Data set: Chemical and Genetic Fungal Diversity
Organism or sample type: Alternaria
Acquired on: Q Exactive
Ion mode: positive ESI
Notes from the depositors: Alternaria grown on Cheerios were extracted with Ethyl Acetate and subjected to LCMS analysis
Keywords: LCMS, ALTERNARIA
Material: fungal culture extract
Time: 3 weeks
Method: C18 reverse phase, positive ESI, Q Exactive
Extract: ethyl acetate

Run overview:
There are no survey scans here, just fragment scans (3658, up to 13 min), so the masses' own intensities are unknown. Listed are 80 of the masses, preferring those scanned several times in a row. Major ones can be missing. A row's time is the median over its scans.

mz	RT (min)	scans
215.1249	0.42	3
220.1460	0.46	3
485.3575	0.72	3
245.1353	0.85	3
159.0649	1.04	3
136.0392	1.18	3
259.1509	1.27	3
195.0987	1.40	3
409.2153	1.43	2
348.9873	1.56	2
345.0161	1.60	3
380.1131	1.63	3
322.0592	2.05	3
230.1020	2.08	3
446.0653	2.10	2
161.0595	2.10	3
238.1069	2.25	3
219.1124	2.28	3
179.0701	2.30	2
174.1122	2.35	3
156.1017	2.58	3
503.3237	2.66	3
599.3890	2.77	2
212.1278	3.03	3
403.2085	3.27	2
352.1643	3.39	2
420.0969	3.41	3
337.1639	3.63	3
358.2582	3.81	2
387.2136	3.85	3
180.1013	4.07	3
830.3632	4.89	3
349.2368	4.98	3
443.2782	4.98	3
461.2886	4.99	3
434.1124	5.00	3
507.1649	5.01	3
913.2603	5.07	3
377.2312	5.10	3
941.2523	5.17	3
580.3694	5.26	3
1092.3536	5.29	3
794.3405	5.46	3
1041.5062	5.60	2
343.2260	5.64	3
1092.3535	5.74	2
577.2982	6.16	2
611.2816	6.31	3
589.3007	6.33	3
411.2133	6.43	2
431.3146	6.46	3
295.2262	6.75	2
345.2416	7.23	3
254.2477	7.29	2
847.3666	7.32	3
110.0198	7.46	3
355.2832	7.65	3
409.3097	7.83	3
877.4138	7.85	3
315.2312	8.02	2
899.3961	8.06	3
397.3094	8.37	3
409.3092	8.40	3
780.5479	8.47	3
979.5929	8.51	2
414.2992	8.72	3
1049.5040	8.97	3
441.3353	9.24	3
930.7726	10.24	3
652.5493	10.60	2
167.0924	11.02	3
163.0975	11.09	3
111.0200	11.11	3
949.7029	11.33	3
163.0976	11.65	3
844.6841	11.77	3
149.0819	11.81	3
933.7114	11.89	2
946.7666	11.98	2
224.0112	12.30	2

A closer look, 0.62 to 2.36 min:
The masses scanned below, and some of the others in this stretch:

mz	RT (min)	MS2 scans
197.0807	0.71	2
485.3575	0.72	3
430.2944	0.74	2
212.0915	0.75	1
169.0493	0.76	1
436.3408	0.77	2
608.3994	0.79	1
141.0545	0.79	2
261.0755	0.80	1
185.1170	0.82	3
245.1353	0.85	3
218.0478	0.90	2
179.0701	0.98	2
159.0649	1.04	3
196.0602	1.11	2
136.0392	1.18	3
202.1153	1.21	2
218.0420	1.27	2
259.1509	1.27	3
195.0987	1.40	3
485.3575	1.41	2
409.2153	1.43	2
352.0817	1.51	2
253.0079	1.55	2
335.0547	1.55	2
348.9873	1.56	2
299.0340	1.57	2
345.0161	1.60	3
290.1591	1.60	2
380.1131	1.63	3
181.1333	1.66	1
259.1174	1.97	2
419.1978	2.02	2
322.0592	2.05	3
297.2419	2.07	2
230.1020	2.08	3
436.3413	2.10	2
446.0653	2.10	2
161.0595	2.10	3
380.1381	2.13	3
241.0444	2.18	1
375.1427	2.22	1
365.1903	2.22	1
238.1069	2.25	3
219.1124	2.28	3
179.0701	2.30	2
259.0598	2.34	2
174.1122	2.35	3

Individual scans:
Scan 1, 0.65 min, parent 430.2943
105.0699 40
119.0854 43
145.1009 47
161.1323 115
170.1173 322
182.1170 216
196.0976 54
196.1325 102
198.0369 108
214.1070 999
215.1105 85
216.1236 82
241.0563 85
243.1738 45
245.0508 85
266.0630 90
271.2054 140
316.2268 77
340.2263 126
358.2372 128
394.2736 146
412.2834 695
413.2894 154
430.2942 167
C26H39NO4, [M+H]+: CCC(C)c1c(O)c(C(=O)C2C3C(C)CC(C)CC3C=CC2C2(C)OC2C)c(O)n1C or an isomer (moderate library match).
Peak assignments: m/z 105.0699 C8H9+ | m/z 119.0854 C9H11+ | m/z 145.1009 C11H13+ | m/z 161.1323 C12H17+ | m/z 170.1173 C9H16NO2+ | m/z 182.1170 C10H16NO2+ | m/z 196.1325 C11H18NO2+ | m/z 214.1070 C10H16NO4+ | m/z 243.1738 C17H23O+ | m/z 316.2268 C20H30NO2+ | m/z 340.2263 C22H30NO2+ | m/z 358.2372 C22H32NO3+ | m/z 394.2736 C26H36NO2+ | m/z 412.2834 C26H38NO3+ | m/z 430.2942 precursor

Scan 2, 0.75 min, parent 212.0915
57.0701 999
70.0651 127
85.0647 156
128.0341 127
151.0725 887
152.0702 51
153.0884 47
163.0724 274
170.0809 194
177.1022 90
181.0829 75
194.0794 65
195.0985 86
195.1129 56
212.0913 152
Composition C10H14NO4+; not identified further.
Peak assignments: m/z 57.0701 C4H9+ | m/z 70.0651 C4H8N+ | m/z 85.0647 C5H9O+ | m/z 128.0341 C5H6NO3+ | m/z 152.0702 C8H10NO2+ | m/z 170.0809 C8H12NO3+ | m/z 212.0913 precursor

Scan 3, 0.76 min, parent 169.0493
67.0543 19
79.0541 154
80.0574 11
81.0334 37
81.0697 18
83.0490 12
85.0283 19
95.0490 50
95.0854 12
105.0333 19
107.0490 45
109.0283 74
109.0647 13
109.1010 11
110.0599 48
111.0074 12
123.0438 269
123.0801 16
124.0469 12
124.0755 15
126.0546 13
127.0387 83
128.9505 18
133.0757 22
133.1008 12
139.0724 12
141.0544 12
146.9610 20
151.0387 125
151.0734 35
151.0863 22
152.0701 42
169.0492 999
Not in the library, but it fragments like 2-(hydroxymethyl)benzoic acid (O=C(O)c1ccccc1CO) offset by +15.9949 = +O. So [M+H]+ of C8H8O4. The scaffold is a hypothesis.
Peak assignments: m/z 67.0543 C5H7+ | m/z 79.0541 C6H7+ | m/z 81.0334 C5H5O+ | m/z 81.0697 C6H9+ | m/z 83.0490 C5H7O+ | m/z 85.0283 C4H5O2+ | m/z 95.0490 C6H7O+ | m/z 107.0490 C7H7O+ | m/z 109.0283 C6H5O2+ | m/z 123.0438 C7H7O2+ | m/z 127.0387 C6H7O3+ | m/z 141.0544 C7H9O3+ | m/z 151.0387 C8H7O3+ | m/z 169.0492 precursor

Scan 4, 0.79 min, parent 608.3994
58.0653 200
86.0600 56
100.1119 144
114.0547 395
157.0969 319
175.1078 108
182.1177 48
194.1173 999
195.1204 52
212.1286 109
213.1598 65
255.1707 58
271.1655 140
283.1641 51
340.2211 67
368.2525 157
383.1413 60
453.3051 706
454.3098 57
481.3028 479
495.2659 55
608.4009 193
Ion C31H54N5O7+, likely [M+H]+ of C31H53N5O7; structure open. Likely class: Peptidomimetics.
Peak assignments: m/z 58.0653 C3H8N+ | m/z 86.0600 C4H8NO+ | m/z 100.1119 C6H14N+ | m/z 114.0547 C5H8NO2+ | m/z 157.0969 C7H13N2O2+ | m/z 175.1078 C7H15N2O3+ | m/z 182.1177 C10H16NO2+ | m/z 194.1173 C11H16NO2+ | m/z 212.1286 C11H18NO3+ | m/z 213.1598 C11H21N2O2+ | m/z 255.1707 C13H23N2O3+ | m/z 271.1655 C13H23N2O4+ | m/z 283.1641 C14H23N2O4+ | m/z 368.2525 C19H34N3O4+ | m/z 453.3051 C23H41N4O5+ | m/z 608.4009 precursor
Structure candidates for C31H53N5O7 [M+H]+, most likely first: CCC(C)C1NC(=O)C2CCCN2C(=O)C(C(C)CC)OC(=O)CCNC(=O)C(C)N(C)C(=O)C(C(C)CC)N(C)C1=O (0.07) | CCC(C)C1N=C(O)C2CCCN2C(=O)C(CC(C)C)OC(=O)CCN=C(O)C(C)N(C)C(=O)C(C(C)CC)N(C)C1=O (0.06) | none of these (0.87)

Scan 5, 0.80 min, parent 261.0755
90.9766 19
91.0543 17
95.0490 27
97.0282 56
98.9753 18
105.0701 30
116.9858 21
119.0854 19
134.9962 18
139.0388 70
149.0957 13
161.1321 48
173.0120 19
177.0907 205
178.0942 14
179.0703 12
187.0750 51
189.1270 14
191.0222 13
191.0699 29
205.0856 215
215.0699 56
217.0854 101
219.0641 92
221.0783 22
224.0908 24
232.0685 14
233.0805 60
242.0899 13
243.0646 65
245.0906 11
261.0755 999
Composition C14H13O5+; not identified further.
Peak assignments: m/z 91.0543 C7H7+ | m/z 95.0490 C6H7O+ | m/z 97.0282 C5H5O2+ | m/z 105.0701 C8H9+ | m/z 139.0388 C7H7O3+ | m/z 177.0907 C11H13O2+ | m/z 179.0703 C10H11O3+ | m/z 187.0750 C12H11O2+ | m/z 191.0699 C11H11O3+ | m/z 205.0856 C12H13O3+ | m/z 215.0699 C13H11O3+ | m/z 217.0854 C13H13O3+ | m/z 219.0641 C12H11O4+ | m/z 233.0805 C13H13O4+ | m/z 243.0646 C14H11O4+ | m/z 261.0755 precursor
Structure candidates for C14H12O5 [M+H]+, most likely first: COc1cc(O)c2c(=O)oc3c(c2c1)C(=O)CC3C (0.05) | 1-deoxyrubralactone, COc1cc(O)c2c(=O)oc3c(c2c1)C(C)CC3=O (0.05) | 6-hydroxy-2,3,8-trimethyl-4-oxochromene-5,7-dicarbaldehyde, Cc1oc2c(C)c(C=O)c(O)c(C=O)c2c(=O)c1C (0.04) | none of these (0.86)

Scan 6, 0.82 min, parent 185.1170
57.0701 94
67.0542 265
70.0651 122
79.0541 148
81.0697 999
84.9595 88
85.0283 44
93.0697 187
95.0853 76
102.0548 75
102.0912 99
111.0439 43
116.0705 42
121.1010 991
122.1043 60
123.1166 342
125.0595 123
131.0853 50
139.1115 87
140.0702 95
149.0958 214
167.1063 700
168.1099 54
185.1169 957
Level 4: C10H17O3+.
Peak assignments: m/z 57.0701 C4H9+ | m/z 67.0542 C5H7+ | m/z 79.0541 C6H7+ | m/z 81.0697 C6H9+ | m/z 85.0283 C4H5O2+ | m/z 93.0697 C7H9+ | m/z 95.0853 C7H11+ | m/z 111.0439 C6H7O2+ | m/z 121.1010 C9H13+ | m/z 123.1166 C9H15+ | m/z 125.0595 C7H9O2+ | m/z 131.0853 C10H11+ | m/z 139.1115 C9H15O+ | m/z 149.0958 C10H13O+ | m/z 167.1063 C10H15O2+ | m/z 185.1169 precursor

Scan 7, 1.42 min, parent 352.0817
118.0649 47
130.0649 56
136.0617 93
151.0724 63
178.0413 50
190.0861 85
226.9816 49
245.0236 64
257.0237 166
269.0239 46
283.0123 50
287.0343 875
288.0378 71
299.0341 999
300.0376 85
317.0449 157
Tentatively CC(=O)Nc1ccc(C(O)C(CO)NC(=O)C(Cl)Cl)cc1 (C13H16Cl2N2O4, [M+NH4]+). Likely class: Benzene and substituted derivatives.
Peak assignments: m/z 118.0649 C8H8N+ | m/z 130.0649 C9H8N+ | m/z 178.0413 C10H9ClN+ | m/z 190.0861 C11H12NO2+ | m/z 245.0236 C10H11Cl2N2O+ | m/z 257.0237 C11H11Cl2N2O+ | m/z 269.0239 C12H11Cl2N2O+ | m/z 287.0343 C12H13Cl2N2O2+ | m/z 299.0341 C13H13Cl2N2O2+ | m/z 317.0449 C13H15Cl2N2O3+
Structure candidates for C13H16Cl2N2O4 [M+NH4]+, most likely first: CC(=O)Nc1ccc(C(O)C(CO)NC(=O)C(Cl)Cl)cc1 (0.66) | CC(=O)Nc1cccc(C(O)C(CO)NC(=O)C(Cl)Cl)c1 (in silico) (0.03) | none of these (0.31)

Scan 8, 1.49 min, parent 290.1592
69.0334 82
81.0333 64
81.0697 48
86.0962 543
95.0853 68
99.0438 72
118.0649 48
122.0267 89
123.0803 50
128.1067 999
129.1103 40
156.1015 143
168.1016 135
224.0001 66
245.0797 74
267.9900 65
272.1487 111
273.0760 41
Ion C13H24NO6+, likely [M+H]+ of C13H23NO6; structure open.
Peak assignments: m/z 69.0334 C4H5O+ | m/z 81.0333 C5H5O+ | m/z 81.0697 C6H9+ | m/z 86.0962 C5H12N+ | m/z 95.0853 C7H11+ | m/z 99.0438 C5H7O2+ | m/z 118.0649 C8H8N+ | m/z 123.0803 C8H11O+ | m/z 128.1067 C7H14NO+ | m/z 156.1015 C8H14NO2+ | m/z 168.1016 C9H14NO2+ | m/z 272.1487 C13H22NO5+

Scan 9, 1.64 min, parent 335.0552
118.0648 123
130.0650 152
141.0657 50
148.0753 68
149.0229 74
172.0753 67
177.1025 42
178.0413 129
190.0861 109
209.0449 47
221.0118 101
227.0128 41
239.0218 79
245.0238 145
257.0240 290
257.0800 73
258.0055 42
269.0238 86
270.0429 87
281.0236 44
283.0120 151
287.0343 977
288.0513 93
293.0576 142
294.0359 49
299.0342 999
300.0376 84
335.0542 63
This mass peaks at the same time as that of scan 7, and together they fit one molecule, C13H16Cl2N2O4, as [M+NH4]+ there and [M+H]+ here. The ion is then C13H17Cl2N2O4+.
Peak assignments: m/z 118.0648 C8H8N+ | m/z 130.0650 C9H8N+ | m/z 141.0657 C6H9N2O2+ | m/z 148.0753 C9H10NO+ | m/z 149.0229 C8H5O3+ | m/z 172.0753 C11H10NO+ | m/z 177.1025 C10H13N2O+ | m/z 178.0413 C10H9ClN+ | m/z 190.0861 C11H12NO2+ | m/z 227.0128 C10H9Cl2N2+ | m/z 239.0218 C10H8ClN2O3+ | m/z 245.0238 C10H11Cl2N2O+ | m/z 257.0240 C11H11Cl2N2O+ | m/z 269.0238 C12H11Cl2N2O+ | m/z 281.0236 C13H11Cl2N2O+ | m/z 287.0343 C12H13Cl2N2O2+ | m/z 293.0576 C12H17Cl2NO3+• | m/z 299.0342 C13H13Cl2N2O2+ | m/z 335.0542 precursor
Structure candidates for C13H16Cl2N2O4 [M+H]+, most likely first: CC(=O)Nc1ccc(C(O)C(CO)NC(=O)C(Cl)Cl)cc1 (0.44) | none of these (0.56)

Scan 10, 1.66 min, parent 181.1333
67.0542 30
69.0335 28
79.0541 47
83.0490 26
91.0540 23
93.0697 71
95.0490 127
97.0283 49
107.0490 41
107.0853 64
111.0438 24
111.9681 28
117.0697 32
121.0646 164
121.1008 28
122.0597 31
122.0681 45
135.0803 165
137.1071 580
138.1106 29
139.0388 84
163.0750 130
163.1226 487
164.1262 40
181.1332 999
Composition C10H17N2O+; not identified further.
Peak assignments: m/z 67.0542 C5H7+ | m/z 69.0335 C4H5O+ | m/z 79.0541 C6H7+ | m/z 83.0490 C5H7O+ | m/z 91.0540 C7H7+ | m/z 93.0697 C7H9+ | m/z 95.0490 C6H7O+ | m/z 107.0490 C7H7O+ | m/z 107.0853 C8H11+ | m/z 117.0697 C9H9+ | m/z 121.0646 C8H9O+ | m/z 121.1008 C9H13+ | m/z 122.0597 C7H8NO+ | m/z 135.0803 C9H11O+ | m/z 137.1071 C8H13N2+ | m/z 163.1226 C10H15N2+ | m/z 181.1332 precursor

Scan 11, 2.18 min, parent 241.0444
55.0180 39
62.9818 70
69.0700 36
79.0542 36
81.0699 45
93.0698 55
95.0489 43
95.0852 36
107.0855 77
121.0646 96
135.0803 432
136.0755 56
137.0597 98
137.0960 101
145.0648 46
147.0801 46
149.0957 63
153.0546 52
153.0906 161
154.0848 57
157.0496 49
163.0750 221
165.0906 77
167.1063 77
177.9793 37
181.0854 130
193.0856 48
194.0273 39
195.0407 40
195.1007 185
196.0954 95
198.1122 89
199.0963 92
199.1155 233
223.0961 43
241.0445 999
Small ions: 157.0496 C7H9O4+, 55.0180 C3H3O+.

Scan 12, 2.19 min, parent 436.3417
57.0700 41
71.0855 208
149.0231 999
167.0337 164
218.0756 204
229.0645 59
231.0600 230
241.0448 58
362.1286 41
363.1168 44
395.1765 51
[M+NH4]+ of C26H42O4; a weak lead is Diisononyl phthalate, CC(C)CCCCCCOC(=O)c1ccccc1C(=O)OCCCCCCC(C)C or something close to it. Likely class: Benzene and substituted derivatives. This scan alone may not settle the call.
Peak assignments: m/z 57.0700 C4H9+ | m/z 71.0855 C5H11+ | m/z 149.0231 C8H5O3+ | m/z 167.0337 C8H7O4+
Structure candidates for C26H42O4 [M+NH4]+, most likely first: Diisononyl phthalate, CC(C)CCCCCCOC(=O)c1ccccc1C(=O)OCCCCCCC(C)C (0.31) | Dinonyl phthalate, CCCCCCCCCOC(=O)c1ccccc1C(=O)OCCCCCCCCC (0.05) | Octyl decyl phthalate, CCCCCCCCCCOC(=O)c1ccccc1C(=O)OCCCCCCCC (0.04) | none of these (0.60)

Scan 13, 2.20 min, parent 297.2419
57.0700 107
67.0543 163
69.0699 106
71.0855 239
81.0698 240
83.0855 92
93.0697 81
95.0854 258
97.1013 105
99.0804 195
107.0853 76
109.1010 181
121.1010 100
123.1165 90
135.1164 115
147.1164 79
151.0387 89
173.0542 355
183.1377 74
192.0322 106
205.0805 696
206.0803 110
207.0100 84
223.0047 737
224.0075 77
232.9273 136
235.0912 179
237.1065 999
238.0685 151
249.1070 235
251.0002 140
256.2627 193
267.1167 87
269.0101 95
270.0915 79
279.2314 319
Composition C18H33O3+; not identified further. This scan alone may not settle the call. Some main peaks are unassigned, so the spectrum may be mixed.

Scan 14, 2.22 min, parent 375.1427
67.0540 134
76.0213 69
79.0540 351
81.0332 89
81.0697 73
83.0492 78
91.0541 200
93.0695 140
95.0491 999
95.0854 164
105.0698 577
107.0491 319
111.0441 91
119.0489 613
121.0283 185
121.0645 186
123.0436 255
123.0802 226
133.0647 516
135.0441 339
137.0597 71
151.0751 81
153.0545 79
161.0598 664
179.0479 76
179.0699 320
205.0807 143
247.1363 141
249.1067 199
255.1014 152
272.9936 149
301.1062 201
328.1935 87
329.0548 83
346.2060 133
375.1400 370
Best ion formula, uncertain: C20H23O7+.
Peak assignments: m/z 67.0540 C5H7+ | m/z 79.0540 C6H7+ | m/z 81.0332 C5H5O+ | m/z 81.0697 C6H9+ | m/z 83.0492 C5H7O+ | m/z 91.0541 C7H7+ | m/z 93.0695 C7H9+ | m/z 95.0491 C6H7O+ | m/z 95.0854 C7H11+ | m/z 105.0698 C8H9+ | m/z 107.0491 C7H7O+ | m/z 111.0441 C6H7O2+ | m/z 119.0489 C8H7O+ | m/z 121.0283 C7H5O2+ | m/z 121.0645 C8H9O+ | m/z 123.0436 C7H7O2+ | m/z 123.0802 C8H11O+ | m/z 133.0647 C9H9O+ | m/z 135.0441 C8H7O2+ | m/z 137.0597 C8H9O2+ | m/z 151.0751 C9H11O2+ | m/z 153.0545 C8H9O3+ | m/z 161.0598 C10H9O2+ | m/z 179.0479 C13H7O+ | m/z 179.0699 C10H11O3+ | m/z 255.1014 C16H15O3+ | m/z 301.1062 C17H17O5+ | m/z 375.1400 precursor

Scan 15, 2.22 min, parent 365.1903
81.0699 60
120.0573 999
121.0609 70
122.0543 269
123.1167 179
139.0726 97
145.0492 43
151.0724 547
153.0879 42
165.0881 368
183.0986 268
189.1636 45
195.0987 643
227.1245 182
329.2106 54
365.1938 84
Best ion formula, uncertain: C17H31ClNO5+. The selected precursor is its M+1 isotope peak.

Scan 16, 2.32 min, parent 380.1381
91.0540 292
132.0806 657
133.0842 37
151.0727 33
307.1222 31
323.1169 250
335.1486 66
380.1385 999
Tentatively Benzomalvin B, CN1C(=O)c2ccccc2-n2c(nc3ccccc3c2=O)C1=Cc1ccccc1 (C24H17N3O2, [M+H]+). Likely class: Pyrimidodiazepines.
Peak assignments: m/z 91.0540 C7H7+ | m/z 132.0806 C9H10N+ | m/z 307.1222 C22H15N2+ | m/z 323.1169 C22H15N2O+ | m/z 380.1385 precursor
Structure candidates for C24H17N3O2 [M+H]+, most likely first: Benzomalvin B, CN1C(=O)c2ccccc2-n2c(nc3ccccc3c2=O)C1=Cc1ccccc1 (0.58) | none of these (0.42)

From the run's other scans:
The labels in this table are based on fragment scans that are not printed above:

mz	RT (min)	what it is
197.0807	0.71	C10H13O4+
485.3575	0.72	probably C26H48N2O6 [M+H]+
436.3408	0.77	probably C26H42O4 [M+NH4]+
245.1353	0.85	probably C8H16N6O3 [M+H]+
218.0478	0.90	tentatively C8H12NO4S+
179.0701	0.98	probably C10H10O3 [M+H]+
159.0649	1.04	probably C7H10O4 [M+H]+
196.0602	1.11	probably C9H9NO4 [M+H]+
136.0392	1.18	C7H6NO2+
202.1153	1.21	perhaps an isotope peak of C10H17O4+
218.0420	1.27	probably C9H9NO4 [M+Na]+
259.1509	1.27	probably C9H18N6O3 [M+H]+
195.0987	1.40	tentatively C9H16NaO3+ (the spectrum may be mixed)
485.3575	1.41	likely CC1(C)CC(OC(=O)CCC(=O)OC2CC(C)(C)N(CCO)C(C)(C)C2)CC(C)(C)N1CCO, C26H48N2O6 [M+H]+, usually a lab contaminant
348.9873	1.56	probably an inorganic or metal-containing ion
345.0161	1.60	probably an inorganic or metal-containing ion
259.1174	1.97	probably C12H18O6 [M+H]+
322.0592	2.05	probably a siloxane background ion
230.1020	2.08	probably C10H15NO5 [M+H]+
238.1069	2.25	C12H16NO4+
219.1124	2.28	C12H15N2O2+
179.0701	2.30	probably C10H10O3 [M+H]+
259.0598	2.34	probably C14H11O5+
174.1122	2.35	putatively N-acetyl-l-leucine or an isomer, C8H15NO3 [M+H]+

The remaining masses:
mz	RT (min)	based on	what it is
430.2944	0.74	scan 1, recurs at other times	tentatively CCC(C)c1c(O)c(C(=O)C2C3C(C)CC(C)CC3C=CC2C2(C)OC2C)c(O)n1C or an isomer, C26H39NO4 [M+H]+ (perhaps background, or a peak's tail)
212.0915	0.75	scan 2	C10H14NO4+
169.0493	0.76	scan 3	probably C8H8O4 [M+H]+
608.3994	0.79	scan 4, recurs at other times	probably C31H53N5O7 [M+H]+ (perhaps background, or a peak's tail)
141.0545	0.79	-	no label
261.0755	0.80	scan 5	C14H13O5+
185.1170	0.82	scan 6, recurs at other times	C10H17O3+ (perhaps background, or a peak's tail)
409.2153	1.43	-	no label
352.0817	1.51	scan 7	tentatively CC(=O)Nc1ccc(C(O)C(CO)NC(=O)C(Cl)Cl)cc1, C13H16Cl2N2O4 [M+NH4]+
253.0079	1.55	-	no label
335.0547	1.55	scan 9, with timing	probably [M+H]+ of the molecule that gives 352.0817 (tentatively CC(=O)Nc1ccc(C(O)C(CO)NC(=O)C(Cl)Cl)cc1)
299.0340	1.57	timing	probably [M+H-2H2O]+ of the molecule that gives 352.0817 (tentatively CC(=O)Nc1ccc(C(O)C(CO)NC(=O)C(Cl)Cl)cc1)
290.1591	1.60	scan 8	probably C13H23NO6 [M+H]+
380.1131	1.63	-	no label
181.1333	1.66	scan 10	C10H17N2O+
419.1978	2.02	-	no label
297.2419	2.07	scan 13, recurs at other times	probably C18H33O3+ (the spectrum may be mixed) (perhaps background, or a peak's tail)
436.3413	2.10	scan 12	tentatively Diisononyl phthalate or an isomer, C26H42O4 [M+NH4]+, usually a lab contaminant
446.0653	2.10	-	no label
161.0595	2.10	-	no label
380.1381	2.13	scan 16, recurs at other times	tentatively Benzomalvin B, C24H17N3O2 [M+H]+ (perhaps background, or a peak's tail)
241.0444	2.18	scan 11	no label
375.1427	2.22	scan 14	tentatively C20H23O7+
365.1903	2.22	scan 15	perhaps an isotope peak of C17H31ClNO5+

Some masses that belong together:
- At 1.51 min, 3 masses probably come from one molecule, tentatively CC(=O)Nc1ccc(C(O)C(CO)NC(=O)C(Cl)Cl)cc1 (C13H16Cl2N2O4): 352.0817 [M+NH4]+, 335.0547 [M+H]+ and 299.0340 [M+H-2H2O]+.